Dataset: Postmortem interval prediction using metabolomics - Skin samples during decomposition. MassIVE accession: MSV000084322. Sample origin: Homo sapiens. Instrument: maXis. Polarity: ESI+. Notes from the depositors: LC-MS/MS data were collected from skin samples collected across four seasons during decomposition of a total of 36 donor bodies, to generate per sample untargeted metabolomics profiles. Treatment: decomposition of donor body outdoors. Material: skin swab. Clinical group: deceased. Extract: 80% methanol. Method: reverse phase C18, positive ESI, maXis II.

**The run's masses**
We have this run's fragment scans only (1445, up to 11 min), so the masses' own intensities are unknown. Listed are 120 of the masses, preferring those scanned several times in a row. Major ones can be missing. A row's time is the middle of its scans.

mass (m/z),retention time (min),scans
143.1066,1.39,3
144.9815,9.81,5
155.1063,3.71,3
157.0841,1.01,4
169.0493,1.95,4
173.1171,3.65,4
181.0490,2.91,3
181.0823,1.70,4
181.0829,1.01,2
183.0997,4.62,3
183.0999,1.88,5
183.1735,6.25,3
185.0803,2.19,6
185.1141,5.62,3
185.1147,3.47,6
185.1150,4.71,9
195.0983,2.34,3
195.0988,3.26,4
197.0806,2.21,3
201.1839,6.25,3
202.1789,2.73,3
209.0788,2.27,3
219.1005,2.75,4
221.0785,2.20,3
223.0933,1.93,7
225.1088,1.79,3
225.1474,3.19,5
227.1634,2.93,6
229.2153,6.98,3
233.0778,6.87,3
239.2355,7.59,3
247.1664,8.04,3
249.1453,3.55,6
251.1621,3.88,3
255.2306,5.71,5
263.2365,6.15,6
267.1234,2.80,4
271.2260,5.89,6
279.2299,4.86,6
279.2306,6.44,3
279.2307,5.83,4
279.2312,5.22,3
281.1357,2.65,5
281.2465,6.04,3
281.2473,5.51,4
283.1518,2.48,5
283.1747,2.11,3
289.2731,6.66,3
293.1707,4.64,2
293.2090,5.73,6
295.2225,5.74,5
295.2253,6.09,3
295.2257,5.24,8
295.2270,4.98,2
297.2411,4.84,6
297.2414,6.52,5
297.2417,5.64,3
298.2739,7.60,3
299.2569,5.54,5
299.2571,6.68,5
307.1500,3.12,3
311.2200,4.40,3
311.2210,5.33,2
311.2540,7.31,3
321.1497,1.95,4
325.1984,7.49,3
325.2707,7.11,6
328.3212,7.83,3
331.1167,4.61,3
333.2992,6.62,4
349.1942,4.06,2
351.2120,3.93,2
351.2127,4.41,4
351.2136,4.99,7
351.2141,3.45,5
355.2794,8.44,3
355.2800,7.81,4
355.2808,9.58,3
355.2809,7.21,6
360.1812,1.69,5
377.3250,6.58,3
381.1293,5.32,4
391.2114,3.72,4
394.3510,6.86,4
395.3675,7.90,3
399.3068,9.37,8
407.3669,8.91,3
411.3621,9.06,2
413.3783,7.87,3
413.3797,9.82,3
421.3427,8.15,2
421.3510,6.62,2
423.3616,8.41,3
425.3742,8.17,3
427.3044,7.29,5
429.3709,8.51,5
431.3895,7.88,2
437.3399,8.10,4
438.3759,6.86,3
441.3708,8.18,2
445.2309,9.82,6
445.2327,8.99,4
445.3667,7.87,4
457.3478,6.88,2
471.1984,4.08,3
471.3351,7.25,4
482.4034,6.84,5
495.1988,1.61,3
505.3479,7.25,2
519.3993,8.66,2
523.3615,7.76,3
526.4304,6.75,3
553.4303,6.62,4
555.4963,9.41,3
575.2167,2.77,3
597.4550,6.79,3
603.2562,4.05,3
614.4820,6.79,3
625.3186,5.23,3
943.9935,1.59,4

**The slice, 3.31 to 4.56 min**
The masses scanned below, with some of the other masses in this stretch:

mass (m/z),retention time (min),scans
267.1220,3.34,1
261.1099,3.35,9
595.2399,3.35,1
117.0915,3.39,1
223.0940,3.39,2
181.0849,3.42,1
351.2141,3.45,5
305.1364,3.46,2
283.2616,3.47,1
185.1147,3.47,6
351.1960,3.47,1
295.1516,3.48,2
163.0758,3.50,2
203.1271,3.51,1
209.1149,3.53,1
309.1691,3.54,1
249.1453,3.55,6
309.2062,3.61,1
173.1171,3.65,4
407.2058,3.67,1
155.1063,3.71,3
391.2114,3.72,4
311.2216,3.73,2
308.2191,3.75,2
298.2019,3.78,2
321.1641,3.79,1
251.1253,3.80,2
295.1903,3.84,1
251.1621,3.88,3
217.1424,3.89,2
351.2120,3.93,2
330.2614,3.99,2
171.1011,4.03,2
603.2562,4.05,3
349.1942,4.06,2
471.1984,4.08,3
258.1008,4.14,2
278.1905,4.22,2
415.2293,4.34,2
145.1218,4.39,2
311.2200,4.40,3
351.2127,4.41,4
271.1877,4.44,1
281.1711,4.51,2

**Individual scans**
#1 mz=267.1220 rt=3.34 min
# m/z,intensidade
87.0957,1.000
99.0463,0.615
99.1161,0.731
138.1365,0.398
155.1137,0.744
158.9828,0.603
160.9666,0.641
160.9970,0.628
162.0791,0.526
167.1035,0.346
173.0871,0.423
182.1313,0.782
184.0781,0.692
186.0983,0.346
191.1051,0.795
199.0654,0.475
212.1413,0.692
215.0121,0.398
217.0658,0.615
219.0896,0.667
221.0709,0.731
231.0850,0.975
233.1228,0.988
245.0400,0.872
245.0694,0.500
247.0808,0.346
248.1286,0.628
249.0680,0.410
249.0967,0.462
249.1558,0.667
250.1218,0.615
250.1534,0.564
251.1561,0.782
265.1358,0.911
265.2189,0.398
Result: Best ion formula, uncertain: C12H20NaO5+. This ion alone may not settle the call.

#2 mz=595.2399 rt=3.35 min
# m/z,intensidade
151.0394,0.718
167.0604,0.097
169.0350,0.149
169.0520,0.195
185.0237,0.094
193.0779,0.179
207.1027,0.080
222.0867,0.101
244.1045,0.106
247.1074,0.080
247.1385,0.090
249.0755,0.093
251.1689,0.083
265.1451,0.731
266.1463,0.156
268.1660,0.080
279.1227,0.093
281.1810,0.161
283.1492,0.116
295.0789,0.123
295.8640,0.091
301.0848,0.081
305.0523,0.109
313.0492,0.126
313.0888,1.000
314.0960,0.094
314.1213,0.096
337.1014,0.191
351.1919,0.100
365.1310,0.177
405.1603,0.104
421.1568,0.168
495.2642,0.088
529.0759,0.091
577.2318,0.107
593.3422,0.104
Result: Best ion formula, uncertain: C29H39O13+.
Candidates for C29H38O13 [M+H]+, with the chance of each:
  COc1cc(C(=O)OCC2OC(OC3CC4(C)COC(C)(C3)C4(O)C=CC(C)=CC(=O)O)C(O)C(O)C2O)ccc1O: 29%
  not listed: 71%
Peaks:
  m/z 151.0394 C8H7O3+
  m/z 169.0350 C4H9O7+
  m/z 207.1027 C12H15O3+
  m/z 249.0755 C13H13O5+
  m/z 265.1451 C15H21O4+
  m/z 279.1227 C15H19O5+
  m/z 283.1492 C22H19+
  m/z 301.0848 C20H13O3+
  m/z 305.0523 C11H13O10+
  m/z 337.1014 C9H21O13+
  m/z 351.1919 C23H27O3+
  m/z 365.1310 C11H25O13+
  m/z 405.1603 C14H29O13+
  m/z 495.2642 C26H39O9+
  m/z 577.2318 C29H37O12+

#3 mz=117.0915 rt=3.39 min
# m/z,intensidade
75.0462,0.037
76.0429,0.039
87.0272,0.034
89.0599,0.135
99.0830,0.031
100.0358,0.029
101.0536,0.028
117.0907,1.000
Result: C6H13O2+; most likely C6H12O2 as [M+H]+. No structure assigned.

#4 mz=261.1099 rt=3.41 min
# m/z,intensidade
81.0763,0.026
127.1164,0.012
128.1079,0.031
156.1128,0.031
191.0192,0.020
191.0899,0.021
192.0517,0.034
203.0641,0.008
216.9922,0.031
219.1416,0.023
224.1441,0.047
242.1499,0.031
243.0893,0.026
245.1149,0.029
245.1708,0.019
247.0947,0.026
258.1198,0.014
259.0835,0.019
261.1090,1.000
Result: Best ion formula, uncertain: C13H18NaO4+. This ion alone may not settle the call.

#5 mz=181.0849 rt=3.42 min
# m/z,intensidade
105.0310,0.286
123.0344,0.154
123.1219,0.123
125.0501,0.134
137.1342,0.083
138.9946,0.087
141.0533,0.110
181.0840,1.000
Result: Ion formula C10H13O3+; adduct and structure open. A better scan would help confirm this.

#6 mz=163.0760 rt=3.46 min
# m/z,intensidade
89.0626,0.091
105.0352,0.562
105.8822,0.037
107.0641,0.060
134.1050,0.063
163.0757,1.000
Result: Ion formula C10H11O2+; adduct and structure open. A better scan would help confirm this.
Candidates, with the chance of each:
  Allyl benzoate, C=CCOC(=O)c1ccccc1 as [M+H]+: 22%
  Benzoylacetone, CC(=O)CC(=O)c1ccccc1 as [M+H]+: 11%
  3-hydroxypropyl benzoate, O=C(OCCCO)c1ccccc1 as [M+H-H2O]+: 10%
  cyclopropyl benzoate, O=C(OC1CC1)c1ccccc1 as [M+H]+: 3%
  not listed: 54%
Peaks:
  m/z 105.0352 C7H5O+
  m/z 163.0757 precursor

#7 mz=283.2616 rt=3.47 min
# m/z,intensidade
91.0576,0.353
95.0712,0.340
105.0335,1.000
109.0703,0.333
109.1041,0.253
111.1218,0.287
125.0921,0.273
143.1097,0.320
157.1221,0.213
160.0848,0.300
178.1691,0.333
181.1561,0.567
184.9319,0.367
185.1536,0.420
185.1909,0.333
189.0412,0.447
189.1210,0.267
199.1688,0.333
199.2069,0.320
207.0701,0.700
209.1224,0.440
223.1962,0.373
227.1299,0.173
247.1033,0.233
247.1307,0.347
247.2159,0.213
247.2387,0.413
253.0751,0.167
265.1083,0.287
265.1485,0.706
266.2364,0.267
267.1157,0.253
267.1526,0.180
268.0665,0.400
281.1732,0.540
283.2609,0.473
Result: Best ion formula, uncertain: C18H35O2+.

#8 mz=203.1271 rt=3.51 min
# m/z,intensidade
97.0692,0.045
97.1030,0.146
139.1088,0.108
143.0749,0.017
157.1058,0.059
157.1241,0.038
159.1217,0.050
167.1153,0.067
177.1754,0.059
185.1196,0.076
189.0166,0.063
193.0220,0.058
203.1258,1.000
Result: Ion formula C10H19O4+; adduct and structure open. A better scan would help confirm this.

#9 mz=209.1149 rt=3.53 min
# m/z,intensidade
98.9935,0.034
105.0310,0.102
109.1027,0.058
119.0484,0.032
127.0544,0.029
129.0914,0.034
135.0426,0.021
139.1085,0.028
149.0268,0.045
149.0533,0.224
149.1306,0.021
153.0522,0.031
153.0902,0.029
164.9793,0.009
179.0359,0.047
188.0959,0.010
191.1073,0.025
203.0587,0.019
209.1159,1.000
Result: Best ion formula, uncertain: C12H17O3+. A better scan would help confirm this.

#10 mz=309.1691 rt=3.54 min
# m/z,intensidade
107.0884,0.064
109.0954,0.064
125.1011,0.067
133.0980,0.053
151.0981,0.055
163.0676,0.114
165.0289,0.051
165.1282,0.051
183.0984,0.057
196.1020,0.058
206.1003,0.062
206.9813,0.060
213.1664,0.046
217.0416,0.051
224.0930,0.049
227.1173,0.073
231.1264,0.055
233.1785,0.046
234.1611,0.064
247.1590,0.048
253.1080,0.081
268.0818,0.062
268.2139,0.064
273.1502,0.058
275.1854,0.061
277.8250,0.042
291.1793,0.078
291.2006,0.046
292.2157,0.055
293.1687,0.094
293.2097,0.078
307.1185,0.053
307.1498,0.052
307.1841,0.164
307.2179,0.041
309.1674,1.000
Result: Best ion formula, uncertain: C17H25O5+. The call may need more than this one scan.

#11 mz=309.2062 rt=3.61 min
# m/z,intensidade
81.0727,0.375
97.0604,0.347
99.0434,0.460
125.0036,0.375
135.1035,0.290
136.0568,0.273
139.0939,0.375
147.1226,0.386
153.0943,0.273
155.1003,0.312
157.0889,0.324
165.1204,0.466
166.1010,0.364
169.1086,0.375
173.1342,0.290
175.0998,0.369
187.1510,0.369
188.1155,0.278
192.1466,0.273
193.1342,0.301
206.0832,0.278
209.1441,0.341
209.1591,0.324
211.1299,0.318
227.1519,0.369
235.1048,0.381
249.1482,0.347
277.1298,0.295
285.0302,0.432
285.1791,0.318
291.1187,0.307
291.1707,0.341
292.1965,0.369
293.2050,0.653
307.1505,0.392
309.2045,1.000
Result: Best ion formula, uncertain: C18H29O4+. A better scan would help confirm this. Some main peaks are unassigned, so the spectrum may be mixed.

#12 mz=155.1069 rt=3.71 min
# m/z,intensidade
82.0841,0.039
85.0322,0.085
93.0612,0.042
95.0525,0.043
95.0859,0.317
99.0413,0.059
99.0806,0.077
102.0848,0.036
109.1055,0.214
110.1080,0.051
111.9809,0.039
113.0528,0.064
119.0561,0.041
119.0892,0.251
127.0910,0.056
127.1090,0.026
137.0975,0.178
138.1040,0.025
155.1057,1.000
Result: Ion formula C9H15O2+; adduct and structure open. A better scan would help confirm this.

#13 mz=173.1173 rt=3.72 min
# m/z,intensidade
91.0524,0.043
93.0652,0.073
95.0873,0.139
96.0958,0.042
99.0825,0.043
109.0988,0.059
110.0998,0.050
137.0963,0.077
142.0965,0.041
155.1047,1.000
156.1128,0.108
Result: Ion formula C9H17O3+; adduct and structure open. A better scan would help confirm this.

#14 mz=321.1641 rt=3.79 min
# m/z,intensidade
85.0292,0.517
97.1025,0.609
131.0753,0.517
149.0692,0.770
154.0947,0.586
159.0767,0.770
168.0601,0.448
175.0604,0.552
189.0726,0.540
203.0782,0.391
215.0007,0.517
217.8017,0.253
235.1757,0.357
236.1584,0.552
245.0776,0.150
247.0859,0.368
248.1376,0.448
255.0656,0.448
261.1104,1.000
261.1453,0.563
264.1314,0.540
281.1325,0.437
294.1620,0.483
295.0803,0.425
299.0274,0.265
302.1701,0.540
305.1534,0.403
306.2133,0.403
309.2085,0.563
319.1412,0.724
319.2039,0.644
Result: Precursor loses C2H4O2 to 261.1453. Low-mass fragments fit 97.1025 C7H13+, 85.0292 C4H5O2+. Formula: undetermined. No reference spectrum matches.

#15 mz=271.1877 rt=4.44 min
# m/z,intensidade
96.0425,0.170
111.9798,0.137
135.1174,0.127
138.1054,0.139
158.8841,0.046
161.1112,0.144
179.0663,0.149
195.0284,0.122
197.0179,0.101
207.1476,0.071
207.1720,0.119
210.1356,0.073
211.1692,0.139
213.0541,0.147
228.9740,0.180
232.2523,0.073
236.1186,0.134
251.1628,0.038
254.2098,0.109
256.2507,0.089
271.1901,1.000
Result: Precursor loses C2H4O2 to 211.1692, CH2O2 + H2O to 207.1720. Formula: undetermined. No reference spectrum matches.

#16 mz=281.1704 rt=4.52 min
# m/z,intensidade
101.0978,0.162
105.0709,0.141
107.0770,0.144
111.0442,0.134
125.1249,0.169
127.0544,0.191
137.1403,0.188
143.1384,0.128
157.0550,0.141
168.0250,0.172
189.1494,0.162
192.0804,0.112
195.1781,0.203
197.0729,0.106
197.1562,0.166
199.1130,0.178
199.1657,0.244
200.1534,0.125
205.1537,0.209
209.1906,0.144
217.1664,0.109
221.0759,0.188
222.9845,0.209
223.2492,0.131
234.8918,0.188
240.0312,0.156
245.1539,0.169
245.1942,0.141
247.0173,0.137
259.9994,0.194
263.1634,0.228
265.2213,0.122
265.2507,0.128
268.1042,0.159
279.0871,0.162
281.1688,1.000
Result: Precursor loses HCl to 245.1942. Low-mass fragments fit 101.0978 C6H13O+. Formula: undetermined. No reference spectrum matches.

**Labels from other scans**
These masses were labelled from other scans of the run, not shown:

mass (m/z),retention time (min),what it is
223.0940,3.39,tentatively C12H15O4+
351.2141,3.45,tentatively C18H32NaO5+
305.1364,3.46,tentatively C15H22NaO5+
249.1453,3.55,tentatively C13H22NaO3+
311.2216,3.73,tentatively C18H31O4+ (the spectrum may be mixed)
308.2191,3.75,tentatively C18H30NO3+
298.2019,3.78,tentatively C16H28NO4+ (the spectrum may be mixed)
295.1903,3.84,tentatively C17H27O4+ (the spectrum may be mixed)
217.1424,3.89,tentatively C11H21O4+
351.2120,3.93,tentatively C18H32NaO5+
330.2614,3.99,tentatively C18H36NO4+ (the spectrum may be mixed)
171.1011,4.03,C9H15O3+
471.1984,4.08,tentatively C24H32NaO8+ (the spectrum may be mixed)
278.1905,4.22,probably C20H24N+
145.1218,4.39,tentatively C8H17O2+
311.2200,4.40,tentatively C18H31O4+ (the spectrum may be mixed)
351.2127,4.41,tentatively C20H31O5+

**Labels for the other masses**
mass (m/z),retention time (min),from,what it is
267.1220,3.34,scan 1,tentatively C12H20NaO5+
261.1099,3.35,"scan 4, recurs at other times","tentatively C13H18NaO4+ (perhaps background, or a peak's tail)"
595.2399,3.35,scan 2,tentatively C29H39O13+
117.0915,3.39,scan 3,probably C6H12O2 [M+H]+
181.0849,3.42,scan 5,probably C10H13O3+
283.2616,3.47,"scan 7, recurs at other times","tentatively C18H35O2+ (perhaps background, or a peak's tail)"
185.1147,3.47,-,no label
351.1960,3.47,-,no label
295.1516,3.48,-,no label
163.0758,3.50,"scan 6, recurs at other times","probably C10H11O2+ (perhaps background, or a peak's tail)"
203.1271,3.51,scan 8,probably C10H19O4+
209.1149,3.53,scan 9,tentatively C12H17O3+
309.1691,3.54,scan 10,tentatively C17H25O5+
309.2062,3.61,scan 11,tentatively C18H29O4+ (the spectrum may be mixed)
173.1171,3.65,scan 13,probably C9H17O3+
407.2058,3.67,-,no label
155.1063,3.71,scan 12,probably C9H15O2+
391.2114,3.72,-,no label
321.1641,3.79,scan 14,no label
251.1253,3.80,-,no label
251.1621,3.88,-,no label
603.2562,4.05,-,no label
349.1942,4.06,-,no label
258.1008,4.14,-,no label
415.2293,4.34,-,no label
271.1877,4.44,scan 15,no label
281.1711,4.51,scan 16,no label